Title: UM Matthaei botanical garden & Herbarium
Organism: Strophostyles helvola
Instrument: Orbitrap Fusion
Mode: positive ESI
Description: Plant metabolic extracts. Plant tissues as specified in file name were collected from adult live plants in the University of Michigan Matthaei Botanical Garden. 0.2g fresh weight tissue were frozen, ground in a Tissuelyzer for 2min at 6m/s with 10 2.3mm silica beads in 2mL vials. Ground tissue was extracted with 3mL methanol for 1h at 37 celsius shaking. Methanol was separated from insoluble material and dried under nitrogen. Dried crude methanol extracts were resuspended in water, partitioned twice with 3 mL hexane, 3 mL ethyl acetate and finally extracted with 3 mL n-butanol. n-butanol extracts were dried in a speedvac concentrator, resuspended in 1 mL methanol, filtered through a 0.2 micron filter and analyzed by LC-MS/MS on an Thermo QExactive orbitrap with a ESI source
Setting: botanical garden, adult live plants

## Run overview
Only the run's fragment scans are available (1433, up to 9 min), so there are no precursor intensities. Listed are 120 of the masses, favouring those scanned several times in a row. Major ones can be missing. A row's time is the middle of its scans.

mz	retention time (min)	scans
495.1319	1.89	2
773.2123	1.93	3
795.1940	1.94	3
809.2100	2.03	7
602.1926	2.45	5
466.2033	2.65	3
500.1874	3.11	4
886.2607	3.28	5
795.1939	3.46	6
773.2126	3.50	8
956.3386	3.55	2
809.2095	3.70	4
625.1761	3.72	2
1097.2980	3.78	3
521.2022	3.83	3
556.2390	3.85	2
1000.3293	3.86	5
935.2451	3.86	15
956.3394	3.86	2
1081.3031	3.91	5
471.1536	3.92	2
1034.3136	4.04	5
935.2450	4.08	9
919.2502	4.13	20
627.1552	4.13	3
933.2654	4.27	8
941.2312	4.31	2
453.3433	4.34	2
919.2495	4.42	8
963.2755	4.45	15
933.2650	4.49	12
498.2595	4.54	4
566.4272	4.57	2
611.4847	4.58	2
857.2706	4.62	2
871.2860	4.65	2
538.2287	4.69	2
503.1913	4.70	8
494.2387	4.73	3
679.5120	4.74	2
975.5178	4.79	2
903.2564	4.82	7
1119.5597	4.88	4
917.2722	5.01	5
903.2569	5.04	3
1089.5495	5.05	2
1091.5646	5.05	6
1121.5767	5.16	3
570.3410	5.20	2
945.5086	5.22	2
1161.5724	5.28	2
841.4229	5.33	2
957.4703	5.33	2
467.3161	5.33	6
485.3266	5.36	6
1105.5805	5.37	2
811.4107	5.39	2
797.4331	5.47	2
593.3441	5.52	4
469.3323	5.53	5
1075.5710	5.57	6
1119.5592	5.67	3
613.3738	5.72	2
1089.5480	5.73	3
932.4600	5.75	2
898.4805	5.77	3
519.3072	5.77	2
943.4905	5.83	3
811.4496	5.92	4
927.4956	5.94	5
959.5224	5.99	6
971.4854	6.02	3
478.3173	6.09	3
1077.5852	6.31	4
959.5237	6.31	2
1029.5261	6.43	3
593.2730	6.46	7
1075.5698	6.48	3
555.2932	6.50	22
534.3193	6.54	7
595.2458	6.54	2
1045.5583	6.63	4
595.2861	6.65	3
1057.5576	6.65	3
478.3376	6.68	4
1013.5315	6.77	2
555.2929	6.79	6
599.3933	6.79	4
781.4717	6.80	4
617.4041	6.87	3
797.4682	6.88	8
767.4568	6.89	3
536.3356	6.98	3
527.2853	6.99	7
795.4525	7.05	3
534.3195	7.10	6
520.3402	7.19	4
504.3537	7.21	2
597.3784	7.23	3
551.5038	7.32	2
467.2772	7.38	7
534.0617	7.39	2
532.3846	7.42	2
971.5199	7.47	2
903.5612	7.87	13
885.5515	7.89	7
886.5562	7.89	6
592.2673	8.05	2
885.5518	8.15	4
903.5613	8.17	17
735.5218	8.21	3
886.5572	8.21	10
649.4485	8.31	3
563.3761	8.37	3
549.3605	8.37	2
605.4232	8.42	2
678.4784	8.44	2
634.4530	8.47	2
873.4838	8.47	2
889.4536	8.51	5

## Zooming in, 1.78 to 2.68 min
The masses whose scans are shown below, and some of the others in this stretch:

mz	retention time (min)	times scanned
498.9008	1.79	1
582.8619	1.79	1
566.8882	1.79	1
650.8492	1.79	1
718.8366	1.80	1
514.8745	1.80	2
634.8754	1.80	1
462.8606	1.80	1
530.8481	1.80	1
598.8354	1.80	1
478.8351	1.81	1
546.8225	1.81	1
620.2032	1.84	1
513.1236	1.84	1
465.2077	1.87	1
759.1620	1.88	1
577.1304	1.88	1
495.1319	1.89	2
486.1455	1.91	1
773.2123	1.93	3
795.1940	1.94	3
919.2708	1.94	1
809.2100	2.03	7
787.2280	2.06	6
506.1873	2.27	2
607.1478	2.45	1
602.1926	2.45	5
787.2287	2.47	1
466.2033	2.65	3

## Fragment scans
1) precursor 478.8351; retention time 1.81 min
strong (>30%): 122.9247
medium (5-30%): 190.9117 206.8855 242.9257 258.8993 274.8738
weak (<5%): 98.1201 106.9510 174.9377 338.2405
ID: Likely inorganic or metal-containing ion.

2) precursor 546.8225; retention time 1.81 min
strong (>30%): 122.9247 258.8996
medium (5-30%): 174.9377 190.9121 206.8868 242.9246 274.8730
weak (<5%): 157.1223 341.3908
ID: Likely inorganic or metal-containing ion.

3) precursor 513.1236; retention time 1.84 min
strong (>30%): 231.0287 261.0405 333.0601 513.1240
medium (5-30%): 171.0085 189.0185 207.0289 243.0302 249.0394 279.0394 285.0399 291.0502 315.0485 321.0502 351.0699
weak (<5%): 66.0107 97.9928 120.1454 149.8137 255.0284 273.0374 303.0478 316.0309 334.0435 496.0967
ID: Tentative formulas, best first: C16H26N4O13P+, score 0.43. Neutral losses: C6H12O6 to 333.0601, C12H20O10 to 189.0185.

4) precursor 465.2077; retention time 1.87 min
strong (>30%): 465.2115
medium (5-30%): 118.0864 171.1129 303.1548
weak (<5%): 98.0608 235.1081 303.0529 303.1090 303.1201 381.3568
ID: Neutral losses: C6H10O5 to 303.1548. By mass alone: 171.1129 C8H15N2O2+, 118.0864 C5H12NO2+.

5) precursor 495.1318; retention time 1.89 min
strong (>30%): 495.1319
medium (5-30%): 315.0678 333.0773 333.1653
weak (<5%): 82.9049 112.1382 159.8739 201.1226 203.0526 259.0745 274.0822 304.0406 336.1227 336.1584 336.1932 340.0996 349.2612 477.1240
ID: Ion formula probably C17H28NaO15+. A better scan would help confirm this.

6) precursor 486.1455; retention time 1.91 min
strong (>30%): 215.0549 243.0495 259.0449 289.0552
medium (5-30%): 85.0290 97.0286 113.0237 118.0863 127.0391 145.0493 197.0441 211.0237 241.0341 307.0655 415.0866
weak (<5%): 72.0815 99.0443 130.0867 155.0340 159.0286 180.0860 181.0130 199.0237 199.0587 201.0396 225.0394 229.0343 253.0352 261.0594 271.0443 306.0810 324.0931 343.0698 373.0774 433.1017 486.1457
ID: Level 4: C17H28NO15+.
Fragment ions:
  m/z 85.0290 C4H5O2+
  m/z 97.0286 C5H5O2+
  m/z 113.0237 C5H5O3+
  m/z 118.0863 C5H12NO2+
  m/z 127.0391 C6H7O3+
  m/z 145.0493 C6H9O4+
  m/z 197.0441 C9H9O5+
  m/z 201.0396 C8H9O6+
  m/z 211.0237 C9H7O6+
  m/z 215.0549 C9H11O6+
  m/z 241.0341 C10H9O7+
  m/z 243.0495 C10H11O7+
  m/z 259.0449 C10H11O8+
  m/z 289.0552 C11H13O9+
  m/z 307.0655 C11H15O10+
  m/z 415.0866 C17H19O12+
  m/z 486.1457 C17H28NO15+ precursor

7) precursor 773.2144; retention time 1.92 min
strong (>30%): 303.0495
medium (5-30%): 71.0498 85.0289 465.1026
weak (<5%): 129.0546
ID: Ion C33H41O21+, likely [M+H]+ of C33H40O21; structure open. Likely class: Flavonoids.
Chance of each structure for C33H40O21 [M+H]+:
  CC1OC(OC2C(Oc3c(-c4ccc(O)c(O)c4)oc4cc(OC5OC(CO)C(O)C(O)C5O)cc(O)c4c3=O)OC(CO)C(O)C2O)C(O)C(O)C1O: 8%
  CC1OC(OCC2OC(Oc3c(-c4ccc(O)cc4)oc4cc(O)c(OC5OC(CO)C(O)C(O)C5O)c(O)c4c3=O)C(O)C(O)C2O)C(O)C(O)C1O: 4%
  CC1OC(OCC2OC(Oc3cc(O)c4c(=O)c(OC5OC(CO)C(O)C(O)C5O)c(-c5ccc(O)c(O)c5)oc4c3)C(O)C(O)C2O)C(O)C(O)C1O: 3%
  none of these: 85%
Fragment ions:
  m/z 71.0498 C4H7O+
  m/z 85.0289 C4H5O2+
  m/z 129.0546 C6H9O3+
  m/z 303.0495 C15H11O7+
  m/z 465.1026 C21H21O12+

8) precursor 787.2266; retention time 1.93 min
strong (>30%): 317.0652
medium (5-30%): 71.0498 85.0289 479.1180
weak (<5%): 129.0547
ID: Ion C34H43O21+, likely [M+H]+ of C34H42O21; structure open. Likely class: Flavonoids.
Chance of each structure for C34H42O21 [M+H]+:
  COc1cc(-c2oc3cc(OC4OC(CO)C(O)C(O)C4O)cc(O)c3c(=O)c2OC2OC(COC3OC(C)C(O)C(O)C3O)C(O)C(O)C2O)ccc1O: 12%
  COc1cc(-c2oc3cc(OC4OC(CO)C(O)C(O)C4O)cc(O)c3c(=O)c2OC2OC(CO)C(O)C(O)C2OC2OC(C)C(O)C(O)C2O)ccc1O: 6%
  COc1cc(-c2oc3cc(OC4OC(COC5OC(C)C(O)C(O)C5O)C(O)C(O)C4O)cc(O)c3c(=O)c2OC2OC(CO)C(O)C(O)C2O)ccc1O: 5%
  COc1ccc(-c2oc3cc(OC4OC(CO)C(O)C(O)C4O)cc(O)c3c(=O)c2OC2OC(COC3OC(C)C(O)C(O)C3O)C(O)C(O)C2O)cc1O: 5%
  none of these: 72%
Fragment ions:
  m/z 71.0498 C4H7O+
  m/z 85.0289 C4H5O2+
  m/z 317.0652 C16H13O7+
  m/z 479.1180 C22H23O12+

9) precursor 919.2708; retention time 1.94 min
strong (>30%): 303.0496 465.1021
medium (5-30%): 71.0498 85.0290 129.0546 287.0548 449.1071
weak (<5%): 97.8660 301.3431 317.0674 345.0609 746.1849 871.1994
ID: Ion C39H51O25+, likely [M+H]+ of C39H50O25; structure open. Likely class: Flavonoids.
Chance of each structure for C39H50O25 [M+H]+:
  CC1OC(OCC2OC(Oc3c(-c4ccc(O)c(O)c4)oc4cc(OC5OC(CO)C(O)C(O)C5O)cc(O)c4c3=O)C(OC3OC(C)C(O)C(O)C3O)C(O)C2O)C(O)C(O)C1O: 24%
  Quercetin 3-(glucosyl-(1->4)-rhamnoside) 7-rutinoside, CC1OC(OCC2OC(Oc3cc(O)c4c(=O)c(OC5OC(C)C(OC6OC(CO)C(O)C(O)C6O)C(O)C5O)c(-c5ccc(O)c(O)c5)oc4c3)C(O)C(O)C2O)C(O)C(O)C1O: 14%
  CC1OC(OCC2OC(OC3C(Oc4c(-c5ccc(O)c(O)c5)oc5cc(OC6OC(C)C(O)C(O)C6O)cc(O)c5c4=O)OC(CO)C(O)C3O)C(O)C(O)C2O)C(O)C(O)C1O: 6%
  none of these: 56%
Fragment ions:
  m/z 71.0498 C4H7O+
  m/z 85.0290 C4H5O2+
  m/z 129.0546 C6H9O3+
  m/z 287.0548 C15H11O6+
  m/z 303.0496 C15H11O7+
  m/z 449.1071 C21H21O11+
  m/z 465.1021 C21H21O12+

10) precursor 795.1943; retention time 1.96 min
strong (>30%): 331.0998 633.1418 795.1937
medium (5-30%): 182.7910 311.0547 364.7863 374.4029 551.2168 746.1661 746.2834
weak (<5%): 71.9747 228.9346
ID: Elutes with scan 7, and together they fit one molecule, C33H40O21, as [M+H]+ there and [M+Na]+ here. That would make the ion C33H40NaO21+.
Chance of each structure for C33H40O21 [M+Na]+:
  CC1OC(Oc2cc(O)c3c(=O)c(OC4OC(CO)C(O)C(O)C4O)c(-c4ccc(O)c(O)c4)oc3c2)C(O)C(O)C1OC1OC(CO)C(O)C(O)C1O: 14%
  CC1OC(Oc2c(-c3ccc(O)c(O)c3)oc3cc(OC4OC(CO)C(O)C(O)C4O)cc(O)c3c2=O)C(OC2OC(CO)C(O)C(O)C2O)C(O)C1O: 9%
  none of these: 77%
Fragment ions:
  m/z 311.0547 C17H11O6+
  m/z 331.0998 C12H20NaO9+
  m/z 633.1418 C27H30NaO16+
  m/z 795.1937 C33H40NaO21+ precursor

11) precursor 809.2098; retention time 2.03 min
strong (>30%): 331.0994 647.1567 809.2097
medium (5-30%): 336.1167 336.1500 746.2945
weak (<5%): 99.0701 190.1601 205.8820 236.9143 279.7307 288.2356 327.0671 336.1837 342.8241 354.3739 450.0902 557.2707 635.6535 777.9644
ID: Ion formula probably C34H42NaO21+. Likely class: Flavonoids.
Chance of each structure for C34H42O21 [M+Na]+:
  COc1ccc(-c2oc3cc(OC4OC(CO)C(O)C(O)C4O)cc(O)c3c(=O)c2OC2OC(COC3OC(C)C(O)C(O)C3O)C(O)C(O)C2O)cc1O: 16%
  COc1cc(-c2oc3cc(OC4OC(COC5OC(C)C(O)C(O)C5O)C(O)C(O)C4O)cc(O)c3c(=O)c2OC2OC(CO)C(O)C(O)C2O)ccc1O: 8%
  none of these: 76%
Fragment ions:
  m/z 331.0994 C12H20NaO9+
  m/z 647.1567 C28H32NaO16+
  m/z 809.2097 C34H42NaO21+ precursor

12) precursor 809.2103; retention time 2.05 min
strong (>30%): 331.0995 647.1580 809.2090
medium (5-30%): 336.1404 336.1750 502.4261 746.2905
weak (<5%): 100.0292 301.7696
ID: The ion is C34H42NaO21+. Likely class: Flavonoids.
Chance of each structure for C34H42O21 [M+Na]+:
  COc1ccc(-c2oc3cc(OC4OC(CO)C(O)C(O)C4O)cc(O)c3c(=O)c2OC2OC(COC3OC(C)C(O)C(O)C3O)C(O)C(O)C2O)cc1O: 8%
  COc1cc(-c2oc3cc(OC4OC(COC5OC(C)C(O)C(O)C5O)C(O)C(O)C4O)cc(O)c3c(=O)c2OC2OC(CO)C(O)C(O)C2O)ccc1O: 4%
  none of these: 88%
Fragment ions:
  m/z 331.0995 C12H20NaO9+
  m/z 647.1580 C28H32NaO16+
  m/z 809.2090 C34H42NaO21+ precursor

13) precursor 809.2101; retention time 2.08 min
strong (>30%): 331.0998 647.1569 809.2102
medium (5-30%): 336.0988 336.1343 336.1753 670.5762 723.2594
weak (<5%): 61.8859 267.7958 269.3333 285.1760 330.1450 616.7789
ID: The ion is C34H42NaO21+. Likely class: Flavonoids.
Chance of each structure for C34H42O21 [M+Na]+:
  COc1ccc(-c2oc3cc(OC4OC(CO)C(O)C(O)C4O)cc(O)c3c(=O)c2OC2OC(COC3OC(C)C(O)C(O)C3O)C(O)C(O)C2O)cc1O: 8%
  COc1cc(-c2oc3cc(OC4OC(COC5OC(C)C(O)C(O)C5O)C(O)C(O)C4O)cc(O)c3c(=O)c2OC2OC(CO)C(O)C(O)C2O)ccc1O: 4%
  none of these: 88%
Fragment ions:
  m/z 331.0998 C12H20NaO9+
  m/z 336.1343 C19H21NaO4+•
  m/z 647.1569 C28H32NaO16+
  m/z 809.2102 C34H42NaO21+ precursor

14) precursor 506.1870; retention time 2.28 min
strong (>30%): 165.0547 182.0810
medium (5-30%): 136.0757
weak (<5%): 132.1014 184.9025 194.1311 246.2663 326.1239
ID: Ion C21H32NO13+, likely [M+H]+ of C21H31NO13; structure open. Likely class: Carboxylic acids and derivatives.
Fragment ions:
  m/z 136.0757 C8H10NO+
  m/z 165.0547 C9H9O3+
  m/z 182.0810 C9H12NO3+

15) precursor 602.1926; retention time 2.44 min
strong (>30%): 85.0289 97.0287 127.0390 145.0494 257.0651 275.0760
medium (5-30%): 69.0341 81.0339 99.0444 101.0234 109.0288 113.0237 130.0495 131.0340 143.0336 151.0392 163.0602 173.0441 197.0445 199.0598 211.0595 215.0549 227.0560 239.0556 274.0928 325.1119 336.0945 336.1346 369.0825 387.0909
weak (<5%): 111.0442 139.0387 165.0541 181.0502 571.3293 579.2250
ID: Ion C22H36NO18+, likely [M+NH4]+ of C22H32O18; structure open.
Fragment ions:
  m/z 69.0341 C4H5O+
  m/z 81.0339 C5H5O+
  m/z 85.0289 C4H5O2+
  m/z 97.0287 C5H5O2+
  m/z 99.0444 C5H7O2+
  m/z 101.0234 C4H5O3+
  m/z 109.0288 C6H5O2+
  m/z 111.0442 C6H7O2+
  m/z 113.0237 C5H5O3+
  m/z 127.0390 C6H7O3+
  m/z 131.0340 C5H7O4+
  m/z 139.0387 C7H7O3+
  m/z 143.0336 C6H7O4+
  m/z 145.0494 C6H9O4+
  m/z 151.0392 C8H7O3+
  m/z 163.0602 C6H11O5+
  m/z 165.0541 C9H9O3+
  m/z 173.0441 C7H9O5+
  m/z 181.0502 C9H9O4+
  m/z 197.0445 C9H9O5+
  m/z 199.0598 C9H11O5+
  m/z 211.0595 C10H11O5+
  m/z 215.0549 C9H11O6+
  m/z 227.0560 C10H11O6+
  m/z 239.0556 C11H11O6+
  m/z 257.0651 C11H13O7+
  m/z 274.0928 C11H16NO7+
  m/z 275.0760 C11H15O8+

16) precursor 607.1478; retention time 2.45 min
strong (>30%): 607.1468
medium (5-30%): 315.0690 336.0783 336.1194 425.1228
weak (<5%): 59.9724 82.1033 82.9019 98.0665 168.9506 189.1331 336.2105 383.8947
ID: Comes out with scan 15, and together they fit one molecule, C22H32O18, as [M+NH4]+ there and [M+Na]+ here. So this ion is probably C22H32NaO18+.

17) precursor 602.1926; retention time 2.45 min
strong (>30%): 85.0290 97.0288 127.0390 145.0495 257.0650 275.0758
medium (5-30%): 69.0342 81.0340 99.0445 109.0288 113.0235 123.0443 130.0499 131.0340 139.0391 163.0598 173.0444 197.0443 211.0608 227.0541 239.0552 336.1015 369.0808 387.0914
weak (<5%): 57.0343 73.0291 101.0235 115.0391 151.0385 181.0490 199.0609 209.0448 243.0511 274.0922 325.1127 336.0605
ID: Ion C22H36NO18+, likely [M+NH4]+ of C22H32O18; structure open.
Fragment ions:
  m/z 57.0343 C3H5O+
  m/z 69.0342 C4H5O+
  m/z 73.0291 C3H5O2+
  m/z 81.0340 C5H5O+
  m/z 85.0290 C4H5O2+
  m/z 97.0288 C5H5O2+
  m/z 99.0445 C5H7O2+
  m/z 109.0288 C6H5O2+
  m/z 113.0235 C5H5O3+
  m/z 115.0391 C5H7O3+
  m/z 123.0443 C7H7O2+
  m/z 127.0390 C6H7O3+
  m/z 131.0340 C5H7O4+
  m/z 139.0391 C7H7O3+
  m/z 145.0495 C6H9O4+
  m/z 151.0385 C8H7O3+
  m/z 163.0598 C6H11O5+
  m/z 173.0444 C7H9O5+
  m/z 181.0490 C9H9O4+
  m/z 197.0443 C9H9O5+
  m/z 199.0609 C9H11O5+
  m/z 209.0448 C10H9O5+
  m/z 211.0608 C10H11O5+
  m/z 239.0552 C11H11O6+
  m/z 243.0511 C10H11O7+
  m/z 257.0650 C11H13O7+
  m/z 275.0758 C11H15O8+
  m/z 325.1127 C12H21O10+

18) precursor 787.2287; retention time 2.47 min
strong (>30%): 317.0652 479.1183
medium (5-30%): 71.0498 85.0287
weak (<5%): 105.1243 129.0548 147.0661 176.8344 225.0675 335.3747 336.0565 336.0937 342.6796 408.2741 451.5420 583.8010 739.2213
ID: Ion C34H43O21+, likely [M+H]+ of C34H42O21; structure open. Likely class: Flavonoids.
Chance of each structure for C34H42O21 [M+H]+:
  COc1cc(-c2oc3cc(OC4OC(CO)C(O)C(O)C4O)cc(O)c3c(=O)c2OC2OC(COC3OC(C)C(O)C(O)C3O)C(O)C(O)C2O)ccc1O: 12%
  COc1cc(-c2oc3cc(OC4OC(CO)C(O)C(O)C4O)cc(O)c3c(=O)c2OC2OC(CO)C(O)C(O)C2OC2OC(C)C(O)C(O)C2O)ccc1O: 6%
  COc1cc(-c2oc3cc(OC4OC(COC5OC(C)C(O)C(O)C5O)C(O)C(O)C4O)cc(O)c3c(=O)c2OC2OC(CO)C(O)C(O)C2O)ccc1O: 5%
  COc1ccc(-c2oc3cc(OC4OC(CO)C(O)C(O)C4O)cc(O)c3c(=O)c2OC2OC(COC3OC(C)C(O)C(O)C3O)C(O)C(O)C2O)cc1O: 5%
  none of these: 72%
Fragment ions:
  m/z 71.0498 C4H7O+
  m/z 85.0287 C4H5O2+
  m/z 129.0548 C6H9O3+
  m/z 317.0652 C16H13O7+
  m/z 479.1183 C22H23O12+

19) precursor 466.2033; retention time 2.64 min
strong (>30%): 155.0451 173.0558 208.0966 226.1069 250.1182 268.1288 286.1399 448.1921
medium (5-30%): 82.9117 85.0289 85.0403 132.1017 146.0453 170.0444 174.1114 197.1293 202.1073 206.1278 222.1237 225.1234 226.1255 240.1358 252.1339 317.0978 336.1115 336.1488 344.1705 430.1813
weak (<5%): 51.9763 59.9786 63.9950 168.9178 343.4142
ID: Ion C18H32N3O11+, likely [M+H]+ of C18H31N3O11; structure open.
Fragment ions:
  m/z 85.0289 C4H5O2+
  m/z 85.0403 C3H5N2O+
  m/z 132.1017 C6H14NO2+
  m/z 146.0453 C5H8NO4+
  m/z 155.0451 C6H7N2O3+
  m/z 170.0444 C7H8NO4+
  m/z 173.0558 C6H9N2O4+
  m/z 197.1293 C10H17N2O2+
  m/z 202.1073 C9H16NO4+
  m/z 208.0966 C11H14NO3+
  m/z 222.1237 C11H16N3O2+
  m/z 225.1234 C11H17N2O3+
  m/z 226.1069 C11H16NO4+
  m/z 250.1182 C12H16N3O3+
  m/z 252.1339 C12H18N3O3+
  m/z 268.1288 C12H18N3O4+
  m/z 286.1399 C12H20N3O5+
  m/z 317.0978 C12H17N2O8+
  m/z 344.1705 C16H26NO7+
  m/z 430.1813 C18H28N3O9+ (2 H2O lost)
  m/z 448.1921 C18H30N3O10+ (H2O lost)

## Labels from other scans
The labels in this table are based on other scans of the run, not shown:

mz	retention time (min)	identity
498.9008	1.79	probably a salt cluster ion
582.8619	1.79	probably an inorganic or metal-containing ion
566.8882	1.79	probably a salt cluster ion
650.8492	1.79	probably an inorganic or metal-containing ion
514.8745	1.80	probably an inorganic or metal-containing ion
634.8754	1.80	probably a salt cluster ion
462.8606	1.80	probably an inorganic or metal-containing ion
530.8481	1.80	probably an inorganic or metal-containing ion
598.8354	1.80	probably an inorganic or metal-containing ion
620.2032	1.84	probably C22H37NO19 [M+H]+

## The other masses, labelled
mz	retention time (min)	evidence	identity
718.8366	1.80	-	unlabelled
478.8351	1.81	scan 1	probably an inorganic or metal-containing ion
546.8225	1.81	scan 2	probably an inorganic or metal-containing ion
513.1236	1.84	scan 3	unlabelled
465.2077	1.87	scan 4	unlabelled
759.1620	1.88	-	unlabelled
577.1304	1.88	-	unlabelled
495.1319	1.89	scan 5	tentatively C17H28NaO15+
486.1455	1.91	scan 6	C17H28NO15+
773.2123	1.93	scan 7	probably C33H40O21 [M+H]+
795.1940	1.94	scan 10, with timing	probably [M+Na]+ of the molecule that gives 773.2123 (C33H40O21)
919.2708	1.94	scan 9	probably C39H50O25 [M+H]+
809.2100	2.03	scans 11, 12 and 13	tentatively C34H42NaO21+
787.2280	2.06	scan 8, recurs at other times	probably C34H42O21 [M+H]+ (perhaps background, or a peak's tail)
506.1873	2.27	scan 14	probably C21H31NO13 [M+H]+
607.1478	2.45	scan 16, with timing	probably [M+Na]+ of the molecule that gives 602.1926 (C22H32O18)
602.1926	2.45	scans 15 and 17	probably C22H32O18 [M+NH4]+
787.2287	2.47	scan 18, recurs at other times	probably C34H42O21 [M+H]+ (perhaps background, or a peak's tail)
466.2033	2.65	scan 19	probably C18H31N3O11 [M+H]+

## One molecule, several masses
- At 1.93 min, 2 masses probably come from one molecule, C33H40O21: 773.2123 [M+H]+ and 795.1940 [M+Na]+.
- At 2.45 min, 2 masses probably come from one molecule, C22H32O18: 602.1926 [M+NH4]+ and 607.1478 [M+Na]+.